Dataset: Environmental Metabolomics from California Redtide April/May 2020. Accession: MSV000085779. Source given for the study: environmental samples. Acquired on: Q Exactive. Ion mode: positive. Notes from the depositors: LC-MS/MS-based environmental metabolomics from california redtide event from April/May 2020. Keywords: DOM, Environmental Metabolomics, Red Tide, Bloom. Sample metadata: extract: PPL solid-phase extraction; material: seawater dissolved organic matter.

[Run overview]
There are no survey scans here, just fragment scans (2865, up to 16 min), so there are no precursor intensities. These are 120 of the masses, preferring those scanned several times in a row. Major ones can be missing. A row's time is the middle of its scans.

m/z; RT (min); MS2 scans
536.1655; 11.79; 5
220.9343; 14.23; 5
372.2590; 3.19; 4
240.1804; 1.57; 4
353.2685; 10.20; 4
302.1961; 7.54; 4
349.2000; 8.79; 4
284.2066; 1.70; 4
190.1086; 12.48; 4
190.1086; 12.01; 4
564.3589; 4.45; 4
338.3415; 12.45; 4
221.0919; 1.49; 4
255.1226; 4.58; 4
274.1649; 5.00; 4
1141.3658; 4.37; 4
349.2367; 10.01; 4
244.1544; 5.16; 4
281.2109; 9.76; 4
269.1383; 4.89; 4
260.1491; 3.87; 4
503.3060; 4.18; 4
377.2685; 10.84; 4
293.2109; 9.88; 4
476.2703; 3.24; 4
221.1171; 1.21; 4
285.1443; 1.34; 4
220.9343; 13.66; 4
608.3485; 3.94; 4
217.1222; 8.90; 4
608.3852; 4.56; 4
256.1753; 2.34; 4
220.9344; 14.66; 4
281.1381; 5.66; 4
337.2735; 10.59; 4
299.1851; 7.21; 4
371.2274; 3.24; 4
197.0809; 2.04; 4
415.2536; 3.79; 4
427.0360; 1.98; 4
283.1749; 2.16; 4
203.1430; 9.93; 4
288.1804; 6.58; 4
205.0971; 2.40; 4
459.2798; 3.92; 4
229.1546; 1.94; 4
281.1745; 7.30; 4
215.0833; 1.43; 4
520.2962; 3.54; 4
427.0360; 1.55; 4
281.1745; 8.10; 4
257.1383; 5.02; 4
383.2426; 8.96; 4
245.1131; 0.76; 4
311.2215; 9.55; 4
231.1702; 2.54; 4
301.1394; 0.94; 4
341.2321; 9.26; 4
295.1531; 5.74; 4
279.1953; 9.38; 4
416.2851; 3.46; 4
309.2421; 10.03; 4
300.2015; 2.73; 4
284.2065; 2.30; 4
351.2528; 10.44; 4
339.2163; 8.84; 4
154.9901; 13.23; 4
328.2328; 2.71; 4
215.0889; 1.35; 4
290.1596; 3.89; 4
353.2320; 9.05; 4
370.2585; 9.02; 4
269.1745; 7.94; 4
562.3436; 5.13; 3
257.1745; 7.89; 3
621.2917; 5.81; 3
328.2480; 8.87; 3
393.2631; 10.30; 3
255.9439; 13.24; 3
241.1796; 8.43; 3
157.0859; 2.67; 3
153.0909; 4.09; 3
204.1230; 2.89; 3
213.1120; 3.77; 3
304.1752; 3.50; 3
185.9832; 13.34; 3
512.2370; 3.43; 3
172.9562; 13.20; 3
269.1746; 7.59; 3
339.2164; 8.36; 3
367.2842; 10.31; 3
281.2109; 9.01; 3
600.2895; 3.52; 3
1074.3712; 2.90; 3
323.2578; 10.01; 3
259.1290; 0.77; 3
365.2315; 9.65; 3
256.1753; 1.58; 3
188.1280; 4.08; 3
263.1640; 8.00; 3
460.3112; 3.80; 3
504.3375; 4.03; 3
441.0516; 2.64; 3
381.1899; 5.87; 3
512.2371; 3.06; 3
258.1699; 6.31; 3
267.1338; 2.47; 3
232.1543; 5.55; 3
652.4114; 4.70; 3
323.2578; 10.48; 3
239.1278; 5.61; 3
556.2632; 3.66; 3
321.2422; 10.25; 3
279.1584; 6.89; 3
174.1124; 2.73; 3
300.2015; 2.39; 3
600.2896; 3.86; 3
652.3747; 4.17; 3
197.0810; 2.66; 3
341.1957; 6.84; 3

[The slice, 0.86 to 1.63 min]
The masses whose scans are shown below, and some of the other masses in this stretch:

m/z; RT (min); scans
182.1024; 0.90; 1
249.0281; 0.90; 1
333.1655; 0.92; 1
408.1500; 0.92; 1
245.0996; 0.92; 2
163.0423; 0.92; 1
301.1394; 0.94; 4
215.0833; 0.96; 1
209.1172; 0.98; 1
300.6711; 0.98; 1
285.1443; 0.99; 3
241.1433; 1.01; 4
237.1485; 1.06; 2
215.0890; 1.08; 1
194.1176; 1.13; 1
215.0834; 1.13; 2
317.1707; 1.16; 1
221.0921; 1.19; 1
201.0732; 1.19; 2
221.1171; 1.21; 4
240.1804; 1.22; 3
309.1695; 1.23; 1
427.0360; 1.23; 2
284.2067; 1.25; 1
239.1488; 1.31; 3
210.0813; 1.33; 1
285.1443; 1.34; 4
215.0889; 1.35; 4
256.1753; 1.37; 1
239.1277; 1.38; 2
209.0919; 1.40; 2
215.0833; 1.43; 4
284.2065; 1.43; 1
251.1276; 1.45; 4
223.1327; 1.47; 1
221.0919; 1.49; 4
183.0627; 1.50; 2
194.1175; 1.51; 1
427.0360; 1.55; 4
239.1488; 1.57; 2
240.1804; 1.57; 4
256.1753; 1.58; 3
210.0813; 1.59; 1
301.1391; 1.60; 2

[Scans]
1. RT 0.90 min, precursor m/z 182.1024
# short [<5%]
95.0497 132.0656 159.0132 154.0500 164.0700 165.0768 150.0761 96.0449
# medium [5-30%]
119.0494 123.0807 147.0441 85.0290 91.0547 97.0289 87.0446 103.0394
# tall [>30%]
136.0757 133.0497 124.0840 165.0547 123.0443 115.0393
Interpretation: C6H16NO5+; most likely C6H12O5 as [M+NH4]+. No structure assigned. Much of the strong signal is not assigned to this ion.

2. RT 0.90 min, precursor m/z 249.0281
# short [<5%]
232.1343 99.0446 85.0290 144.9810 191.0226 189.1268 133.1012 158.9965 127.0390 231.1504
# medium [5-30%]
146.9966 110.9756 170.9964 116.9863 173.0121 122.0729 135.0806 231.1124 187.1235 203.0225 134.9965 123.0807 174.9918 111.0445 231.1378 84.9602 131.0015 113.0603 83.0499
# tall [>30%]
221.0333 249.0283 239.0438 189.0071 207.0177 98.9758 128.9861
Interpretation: Likely calcium adduct ion: CaC7H13O7+. Confidence 0.84.

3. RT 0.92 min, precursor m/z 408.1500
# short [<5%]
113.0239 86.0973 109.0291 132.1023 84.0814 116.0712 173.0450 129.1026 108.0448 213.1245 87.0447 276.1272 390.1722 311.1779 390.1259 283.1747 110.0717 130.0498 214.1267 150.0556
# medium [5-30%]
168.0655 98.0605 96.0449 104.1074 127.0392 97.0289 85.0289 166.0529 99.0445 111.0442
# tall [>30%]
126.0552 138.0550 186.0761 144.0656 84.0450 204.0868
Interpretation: Composition C16H26NO11+; not identified further. Confidence 0.99.
Fragment ions: 84.0450 C4H6NO+ | 85.0289 C4H5O2+ | 86.0973 C5H12N+ | 96.0449 C5H6NO+ | 97.0289 C5H5O2+ | 98.0605 C5H8NO+ | 99.0445 C5H7O2+ | 104.1074 C5H14NO+ | 109.0291 C6H5O2+ | 111.0442 C6H7O2+ | 113.0239 C5H5O3+ | 126.0552 C6H8NO2+ | 127.0392 C6H7O3+ | 138.0550 C7H8NO2+ | 144.0656 C6H10NO3+ | 168.0655 C8H10NO3+ | 186.0761 C8H12NO4+ | 204.0868 C8H14NO5+
Possible structures for C16H27NO12 [M+H-H2O]+ (probability): COC1OC(CO)C(O)C(OC2OC(C(=O)O)C(OC)C(O)C2O)C1NC(C)=O: 10% | other: 90%

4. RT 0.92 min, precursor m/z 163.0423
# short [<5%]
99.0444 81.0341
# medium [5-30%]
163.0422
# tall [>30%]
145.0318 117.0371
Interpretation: C6H11O3S+; most likely C6H10O3S as [M+H]+. No structure assigned. Confidence 0.92.
Fragment ions: 117.0371 C5H9OS+ (loss of CH2O2) | 145.0318 C6H9O2S+ (loss of H2O) | 163.0422 C6H11O3S+ precursor
Possible structures for C6H10O3S [M+H]+ (probability): 3-(acetylthio)isobutyric acid, CC(=O)SCC(C)C(=O)O: 15% | 4-oxo-6-sulfanylhexanoic acid, O=C(O)CCC(=O)CCS: 4% | other: 81%

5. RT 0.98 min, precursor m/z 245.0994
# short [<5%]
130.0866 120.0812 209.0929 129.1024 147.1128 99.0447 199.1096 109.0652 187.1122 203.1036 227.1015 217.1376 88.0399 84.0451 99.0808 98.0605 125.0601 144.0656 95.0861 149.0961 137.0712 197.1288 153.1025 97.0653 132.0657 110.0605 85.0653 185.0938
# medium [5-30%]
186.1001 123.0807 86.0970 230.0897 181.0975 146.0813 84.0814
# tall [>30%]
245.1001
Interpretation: Low-mass fragments fit 153.1025 C8H13N2O+, 137.0712 C7H9N2O+, 129.1024 C6H13N2O+, 120.0812 C8H10N+, 110.0605 C6H8NO+, 109.0652 C7H9O+, 99.0808 C6H11O+, 98.0605 C5H8NO+, 95.0861 C7H11+, 85.0653 C5H9O+. Often a marker: 120.0812 (phenylalanine immonium); isomers are possible. No formula scored well. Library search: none.

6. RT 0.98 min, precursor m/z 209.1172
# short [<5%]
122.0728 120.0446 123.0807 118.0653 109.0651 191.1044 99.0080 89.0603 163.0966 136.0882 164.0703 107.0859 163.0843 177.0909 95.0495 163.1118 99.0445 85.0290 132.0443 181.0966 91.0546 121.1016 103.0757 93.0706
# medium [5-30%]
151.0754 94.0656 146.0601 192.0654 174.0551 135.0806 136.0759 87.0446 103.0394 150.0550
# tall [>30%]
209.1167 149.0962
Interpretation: Best ion formula, uncertain: C12H17O3+. Confidence 0.65.
Fragment ions: 87.0446 C4H7O2+ | 99.0080 C4H3O3+ | 103.0394 C4H7O3+ | 109.0651 C7H9O+ | 122.0728 C8H10O+• | 151.0754 C9H11O2+ (loss of C3H6O) | 209.1167 C12H17O3+ precursor

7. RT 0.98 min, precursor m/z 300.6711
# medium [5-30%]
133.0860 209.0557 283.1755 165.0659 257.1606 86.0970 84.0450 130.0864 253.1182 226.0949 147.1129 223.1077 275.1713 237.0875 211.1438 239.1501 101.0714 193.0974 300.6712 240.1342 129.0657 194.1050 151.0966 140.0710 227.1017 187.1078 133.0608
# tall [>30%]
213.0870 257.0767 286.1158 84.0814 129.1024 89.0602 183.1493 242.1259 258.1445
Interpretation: Low-mass fragments fit 89.0602 C4H9O2+, 86.0970 C5H12N+, 84.0814 C5H10N+, 84.0450 C4H6NO+. Often a marker: 89.0602 (polyethylene glycol unit), 86.0970 (leucine or isoleucine immonium), 84.0814 (lysine or pipecolate immonium); isomers are possible. No formula scored well. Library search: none.

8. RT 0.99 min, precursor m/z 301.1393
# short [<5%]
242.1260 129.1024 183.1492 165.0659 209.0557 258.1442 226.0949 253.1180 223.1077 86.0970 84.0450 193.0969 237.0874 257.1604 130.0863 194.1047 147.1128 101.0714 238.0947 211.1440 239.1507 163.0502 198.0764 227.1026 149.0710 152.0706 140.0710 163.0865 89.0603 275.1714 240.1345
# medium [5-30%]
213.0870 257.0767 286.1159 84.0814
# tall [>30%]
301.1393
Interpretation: C13H21N2O6+; most likely C13H20N2O6 as [M+H]+. No structure assigned. Confidence 0.87.
Fragment ions: 84.0450 C4H6NO+ | 84.0814 C5H10N+ | 86.0970 C5H12N+ | 89.0603 C4H9O2+ | 101.0714 C4H9N2O+ | 129.1024 C6H13N2O+ | 130.0863 C6H12NO2+ | 140.0710 C7H10NO2+ | 149.0710 C8H9N2O+ | 152.0706 C8H10NO2+ | 163.0502 C8H7N2O2+ | 163.0865 C9H11N2O+ | 165.0659 C8H9N2O2+ | 183.1492 C10H19N2O+ | 193.0969 C10H13N2O2+ | 198.0764 C9H12NO4+ | 211.1440 C11H19N2O2+ (loss of C2H2O4) | 213.0870 C9H13N2O4+ (loss of C4H8O2) | 223.1077 C11H15N2O3+ (loss of C2H6O3) | 226.0949 C10H14N2O4+• | 227.1026 C10H15N2O4+ (loss of C3H6O2) | 237.0874 C11H13N2O4+ | 242.1260 C11H18N2O4+• | 257.0767 C10H13N2O6+ (loss of C3H8) | 286.1159 C12H18N2O6+• | 301.1393 C13H21N2O6+ precursor

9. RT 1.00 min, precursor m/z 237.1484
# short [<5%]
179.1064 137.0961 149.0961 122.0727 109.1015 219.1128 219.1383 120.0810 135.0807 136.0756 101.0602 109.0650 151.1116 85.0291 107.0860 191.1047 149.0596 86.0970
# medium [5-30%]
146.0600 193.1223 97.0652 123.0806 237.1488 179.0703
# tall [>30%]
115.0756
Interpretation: C14H21O3+; most likely C14H20O3 as [M+H]+. No structure assigned. Confidence 0.85.
Fragment ions: 97.0652 C6H9O+ | 115.0756 C6H11O2+ | 179.0703 C10H11O3+ (loss of C4H10) | 179.1064 C11H15O2+ (loss of C3H6O) | 193.1223 C12H17O2+ (loss of C2H4O) | 237.1488 C14H21O3+ precursor

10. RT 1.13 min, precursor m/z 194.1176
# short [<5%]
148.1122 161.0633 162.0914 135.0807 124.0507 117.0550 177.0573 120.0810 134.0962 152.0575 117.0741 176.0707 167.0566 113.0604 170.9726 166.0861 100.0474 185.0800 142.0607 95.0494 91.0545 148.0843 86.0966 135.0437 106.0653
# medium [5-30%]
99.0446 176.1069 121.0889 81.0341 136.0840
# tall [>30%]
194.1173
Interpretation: Composition C11H16NO2+; not identified further. Confidence 0.99.
Fragment ions: 81.0341 C5H5O+ | 91.0545 C7H7+ | 95.0494 C6H7O+ (loss of C5H9NO) | 99.0446 C5H7O2+ (loss of C6H9N) | 113.0604 C6H9O2+ (loss of C5H7N) | 120.0810 C8H10N+ (loss of C3H6O2) | 134.0962 C9H12N+ (loss of C2H4O2) | 148.1122 C10H14N+ (loss of CH2O2) | 162.0914 C10H12NO+ (loss of CH4O) | 166.0861 C9H12NO2+ (loss of C2H4) | 176.1069 C11H14NO+ (loss of H2O) | 194.1173 C11H16NO2+ precursor

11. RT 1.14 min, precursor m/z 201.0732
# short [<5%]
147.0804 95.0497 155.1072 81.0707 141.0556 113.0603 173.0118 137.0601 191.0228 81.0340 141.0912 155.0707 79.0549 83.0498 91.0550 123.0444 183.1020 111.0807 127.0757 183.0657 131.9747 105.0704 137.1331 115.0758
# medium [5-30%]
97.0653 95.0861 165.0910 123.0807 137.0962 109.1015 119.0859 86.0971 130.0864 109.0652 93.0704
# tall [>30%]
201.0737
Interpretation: Low-mass fragments fit 115.0758 C6H11O2+. No formula scored well. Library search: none.

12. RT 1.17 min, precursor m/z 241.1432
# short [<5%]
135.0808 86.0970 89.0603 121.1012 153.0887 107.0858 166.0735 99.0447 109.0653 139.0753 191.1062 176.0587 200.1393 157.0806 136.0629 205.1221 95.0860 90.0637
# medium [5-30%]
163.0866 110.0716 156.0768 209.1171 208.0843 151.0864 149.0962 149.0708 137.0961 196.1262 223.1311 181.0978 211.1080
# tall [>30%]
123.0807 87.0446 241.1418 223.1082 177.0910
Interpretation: Precursor loses CH4O to 209.1171. Low-mass fragments fit 110.0716 C5H8N3+, 87.0446 C4H7O2+. Often a marker: 110.0716 (histidine immonium); isomers are possible. No formula scored well. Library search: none.

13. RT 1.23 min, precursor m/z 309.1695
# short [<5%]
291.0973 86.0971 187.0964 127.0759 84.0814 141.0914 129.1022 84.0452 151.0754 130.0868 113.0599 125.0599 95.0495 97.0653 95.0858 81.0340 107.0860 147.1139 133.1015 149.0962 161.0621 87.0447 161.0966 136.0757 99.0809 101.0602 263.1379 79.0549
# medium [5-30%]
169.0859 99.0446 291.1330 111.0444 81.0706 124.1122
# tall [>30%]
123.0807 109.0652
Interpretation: Composition C17H25O5+; not identified further. Confidence 0.98.
Fragment ions: 81.0706 C6H9+ | 99.0446 C5H7O2+ | 109.0652 C7H9O+ | 111.0444 C6H7O2+ | 127.0759 C7H11O2+ | 141.0914 C8H13O2+ | 169.0859 C9H13O3+ | 187.0964 C9H15O4+

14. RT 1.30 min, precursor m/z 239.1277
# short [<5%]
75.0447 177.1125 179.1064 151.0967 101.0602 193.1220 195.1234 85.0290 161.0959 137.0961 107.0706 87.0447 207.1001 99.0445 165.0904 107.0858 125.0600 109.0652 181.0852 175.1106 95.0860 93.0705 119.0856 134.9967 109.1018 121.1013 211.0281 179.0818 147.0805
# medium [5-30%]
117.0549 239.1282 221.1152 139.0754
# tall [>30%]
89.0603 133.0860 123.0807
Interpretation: C13H19O4+; most likely C13H18O4 as [M+H]+. No structure assigned. Confidence 0.93.
Fragment ions: 89.0603 C4H9O2+ | 117.0549 C5H9O3+ | 139.0754 C8H11O2+ | 239.1282 C13H19O4+ precursor

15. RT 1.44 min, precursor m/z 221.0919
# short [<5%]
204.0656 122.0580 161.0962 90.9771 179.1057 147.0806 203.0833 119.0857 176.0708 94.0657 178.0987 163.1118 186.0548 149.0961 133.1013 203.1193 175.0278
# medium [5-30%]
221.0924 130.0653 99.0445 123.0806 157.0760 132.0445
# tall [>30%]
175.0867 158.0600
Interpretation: [M+H]+ of C11H12N2O3; best candidate, uncertain: Oxindolylalanine, NC(CC1C(=O)Nc2ccccc21)C(=O)O. Confidence 0.63.
Fragment ions: 99.0445 C5H7O2+ | 130.0653 C9H8N+ (loss of C2H5NO3) | 132.0445 C8H6NO+ (loss of C3H7NO2) | 157.0760 C10H9N2+ (loss of CH2O2 + H2O) | 158.0600 C10H8NO+ (loss of CH5NO2) | 175.0867 C10H11N2O+ (loss of CH2O2) | 221.0924 C11H13N2O3+ precursor
Possible structures for C11H12N2O3 [M+H]+ (probability): Oxindolylalanine, NC(CC1C(=O)Nc2ccccc21)C(=O)O: 63% | O=C(O)C1CC2c3ccccc3NOC2N1: 4% | 2-(3-amino-2-oxo-3,4-dihydro-1H-quinolin-4-yl)acetic acid, NC1C(=O)Nc2ccccc2C1CC(=O)O: 4% | O=C(O)C1CC2(O)c3ccccc3NC2N1: 3% | other: 26%

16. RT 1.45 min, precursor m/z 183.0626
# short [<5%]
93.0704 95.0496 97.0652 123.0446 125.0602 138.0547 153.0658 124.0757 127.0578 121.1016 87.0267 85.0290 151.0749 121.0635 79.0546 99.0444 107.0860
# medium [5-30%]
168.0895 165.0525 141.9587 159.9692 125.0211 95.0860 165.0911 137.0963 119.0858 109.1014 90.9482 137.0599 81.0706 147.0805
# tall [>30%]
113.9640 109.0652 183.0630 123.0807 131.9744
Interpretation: C7H12NaO4+; most likely C7H12O4 as [M+Na]+. No structure assigned. Much of the strong signal is not assigned to this ion.

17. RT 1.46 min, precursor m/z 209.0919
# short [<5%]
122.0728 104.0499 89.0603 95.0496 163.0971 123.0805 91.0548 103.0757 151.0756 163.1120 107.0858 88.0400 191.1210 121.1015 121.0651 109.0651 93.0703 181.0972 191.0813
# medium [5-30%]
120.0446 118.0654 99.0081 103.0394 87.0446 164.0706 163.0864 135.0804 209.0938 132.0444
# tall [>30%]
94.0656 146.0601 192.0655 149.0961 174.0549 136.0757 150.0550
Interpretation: Kynurenine, C10H12N2O3, [M+H]+, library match (level 2). SMILES Nc1ccccc1C(=O)CC(N)C(=O)O Isomers are not excluded.
Fragment ions: 88.0400 C3H6NO2+ | 94.0656 C6H8N+ | 99.0081 C4H3O3+ | 104.0499 C7H6N+ | 118.0654 C8H8N+ (loss of C2H5NO3) | 120.0446 C7H6NO+ (loss of C3H7NO2) | 132.0444 C8H6NO+ (loss of C2H7NO2) | 136.0757 C8H10NO+ (loss of C2H3NO2) | 146.0601 C9H8NO+ (loss of CH5NO2) | 150.0550 C8H8NO2+ (loss of C2H5NO) | 163.0864 C9H11N2O+ (loss of CH2O2) | 164.0706 C9H10NO2+ (loss of CH3NO) | 174.0549 C10H8NO2+ (loss of H2O + NH3) | 192.0655 C10H10NO3+ (loss of NH3) | 209.0938 C10H13N2O3+ precursor

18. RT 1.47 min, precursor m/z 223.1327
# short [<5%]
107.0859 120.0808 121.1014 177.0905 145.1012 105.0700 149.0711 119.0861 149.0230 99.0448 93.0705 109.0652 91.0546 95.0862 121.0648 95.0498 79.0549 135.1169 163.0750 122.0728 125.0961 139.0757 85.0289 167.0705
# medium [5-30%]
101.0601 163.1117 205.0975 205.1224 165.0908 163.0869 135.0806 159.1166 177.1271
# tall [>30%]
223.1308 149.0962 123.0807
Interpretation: Precursor loses H2O to 205.1224, CH2O2 to 177.1271, C2H4O2 to 163.1117, CH2O2 + H2O to 159.1166. Ranked ion formulas (unconfirmed): C13H19O3+ 0.94. Assuming C13H19O3+: fragment formulas: 205.1224 C13H17O2+, 177.1271 C12H17O+, 167.0705 C9H11O3+, 165.0908 C10H13O2+, 163.1117 C11H15O+, 163.0750 C10H11O2+, 159.1166 C12H15+, 145.1012 C11H13+, 139.0757 C8H11O2+, 125.0961 C8H13O+, 121.0648 C8H9O+, 119.0861 C9H11+, 109.0652 C7H9O+, 107.0859 C8H11+, 105.0700 C8H9+, 101.0601 C5H9O2+, 99.0448 C5H7O2+, 95.0862 C7H11+, 95.0498 C6H7O+, 93.0705 C7H9+, 91.0546 C7H7+, 85.0289 C4H5O2+, 79.0549 C6H7+. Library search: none.

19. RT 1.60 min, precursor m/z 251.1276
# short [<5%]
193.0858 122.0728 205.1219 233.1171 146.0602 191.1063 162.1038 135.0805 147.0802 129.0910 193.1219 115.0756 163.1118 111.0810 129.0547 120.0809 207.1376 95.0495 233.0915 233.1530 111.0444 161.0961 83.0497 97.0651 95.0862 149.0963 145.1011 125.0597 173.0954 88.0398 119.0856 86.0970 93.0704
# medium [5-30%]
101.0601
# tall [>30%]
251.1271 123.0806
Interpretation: C14H19O4+; most likely C14H18O4 as [M+H]+. No structure assigned. Confidence 0.81.
Fragment ions: 101.0601 C5H9O2+ | 191.1063 C12H15O2+ (loss of C2H4O2) | 193.0858 C11H13O3+ (loss of C3H6O) | 233.1171 C14H17O3+ (loss of H2O) | 251.1271 C14H19O4+ precursor

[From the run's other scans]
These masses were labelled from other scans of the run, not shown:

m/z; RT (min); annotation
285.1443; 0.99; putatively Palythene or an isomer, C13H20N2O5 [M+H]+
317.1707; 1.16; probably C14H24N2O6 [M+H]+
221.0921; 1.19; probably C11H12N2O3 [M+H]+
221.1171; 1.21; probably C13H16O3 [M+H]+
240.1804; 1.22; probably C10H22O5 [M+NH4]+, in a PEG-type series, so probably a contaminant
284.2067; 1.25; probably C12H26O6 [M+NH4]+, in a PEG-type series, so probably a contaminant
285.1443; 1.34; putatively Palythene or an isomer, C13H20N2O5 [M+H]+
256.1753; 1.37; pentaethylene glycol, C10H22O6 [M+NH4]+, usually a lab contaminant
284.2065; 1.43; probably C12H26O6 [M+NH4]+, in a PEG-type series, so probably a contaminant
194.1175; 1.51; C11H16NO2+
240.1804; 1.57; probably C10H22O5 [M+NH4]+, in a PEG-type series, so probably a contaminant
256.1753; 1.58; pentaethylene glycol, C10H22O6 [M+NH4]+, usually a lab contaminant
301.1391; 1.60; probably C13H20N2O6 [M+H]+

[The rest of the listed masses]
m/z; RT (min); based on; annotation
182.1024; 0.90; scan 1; probably C6H12O5 [M+NH4]+ (the spectrum may be mixed)
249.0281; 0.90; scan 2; probably a calcium adduct ion
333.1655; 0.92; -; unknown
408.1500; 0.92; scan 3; C16H26NO11+
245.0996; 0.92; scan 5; unknown
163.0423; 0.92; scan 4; probably C6H10O3S [M+H]+
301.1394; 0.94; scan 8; probably C13H20N2O6 [M+H]+
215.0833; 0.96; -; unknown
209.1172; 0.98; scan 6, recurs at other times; tentatively C12H17O3+ (perhaps background, or a peak's tail)
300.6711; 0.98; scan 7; unknown
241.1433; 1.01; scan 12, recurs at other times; unknown (perhaps background, or a peak's tail)
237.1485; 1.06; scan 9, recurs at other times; probably C14H20O3 [M+H]+ (perhaps background, or a peak's tail)
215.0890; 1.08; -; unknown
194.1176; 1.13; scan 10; C11H16NO2+
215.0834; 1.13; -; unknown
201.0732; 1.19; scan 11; unknown
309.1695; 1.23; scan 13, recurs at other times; C17H25O5+ (perhaps background, or a peak's tail)
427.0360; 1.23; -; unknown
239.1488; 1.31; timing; probably [M+H]+ of the molecule that gives 256.1753 (pentaethylene glycol), usually a lab contaminant
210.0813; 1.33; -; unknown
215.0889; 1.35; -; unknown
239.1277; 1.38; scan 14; probably C13H18O4 [M+H]+
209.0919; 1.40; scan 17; putatively Kynurenine, C10H12N2O3 [M+H]+
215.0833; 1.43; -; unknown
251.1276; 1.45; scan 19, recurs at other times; probably C14H18O4 [M+H]+ (perhaps background, or a peak's tail)
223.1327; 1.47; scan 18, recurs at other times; unknown (perhaps background, or a peak's tail)
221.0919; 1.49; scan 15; tentatively Oxindolylalanine, C11H12N2O3 [M+H]+
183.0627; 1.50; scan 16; probably C7H12O4 [M+Na]+ (the spectrum may be mixed)
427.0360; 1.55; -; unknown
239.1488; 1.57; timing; probably [M+H]+ of the molecule that gives 256.1753 (pentaethylene glycol), usually a lab contaminant
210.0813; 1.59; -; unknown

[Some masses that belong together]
- At 1.37 min, 2 masses probably come from one molecule, pentaethylene glycol (C10H22O6), usually a lab contaminant: 256.1753 [M+NH4]+ and 239.1488 [M+H]+.
- At 1.58 min, 2 masses probably come from one molecule, pentaethylene glycol (C10H22O6), usually a lab contaminant: 256.1753 [M+NH4]+ and 239.1488 [M+H]+.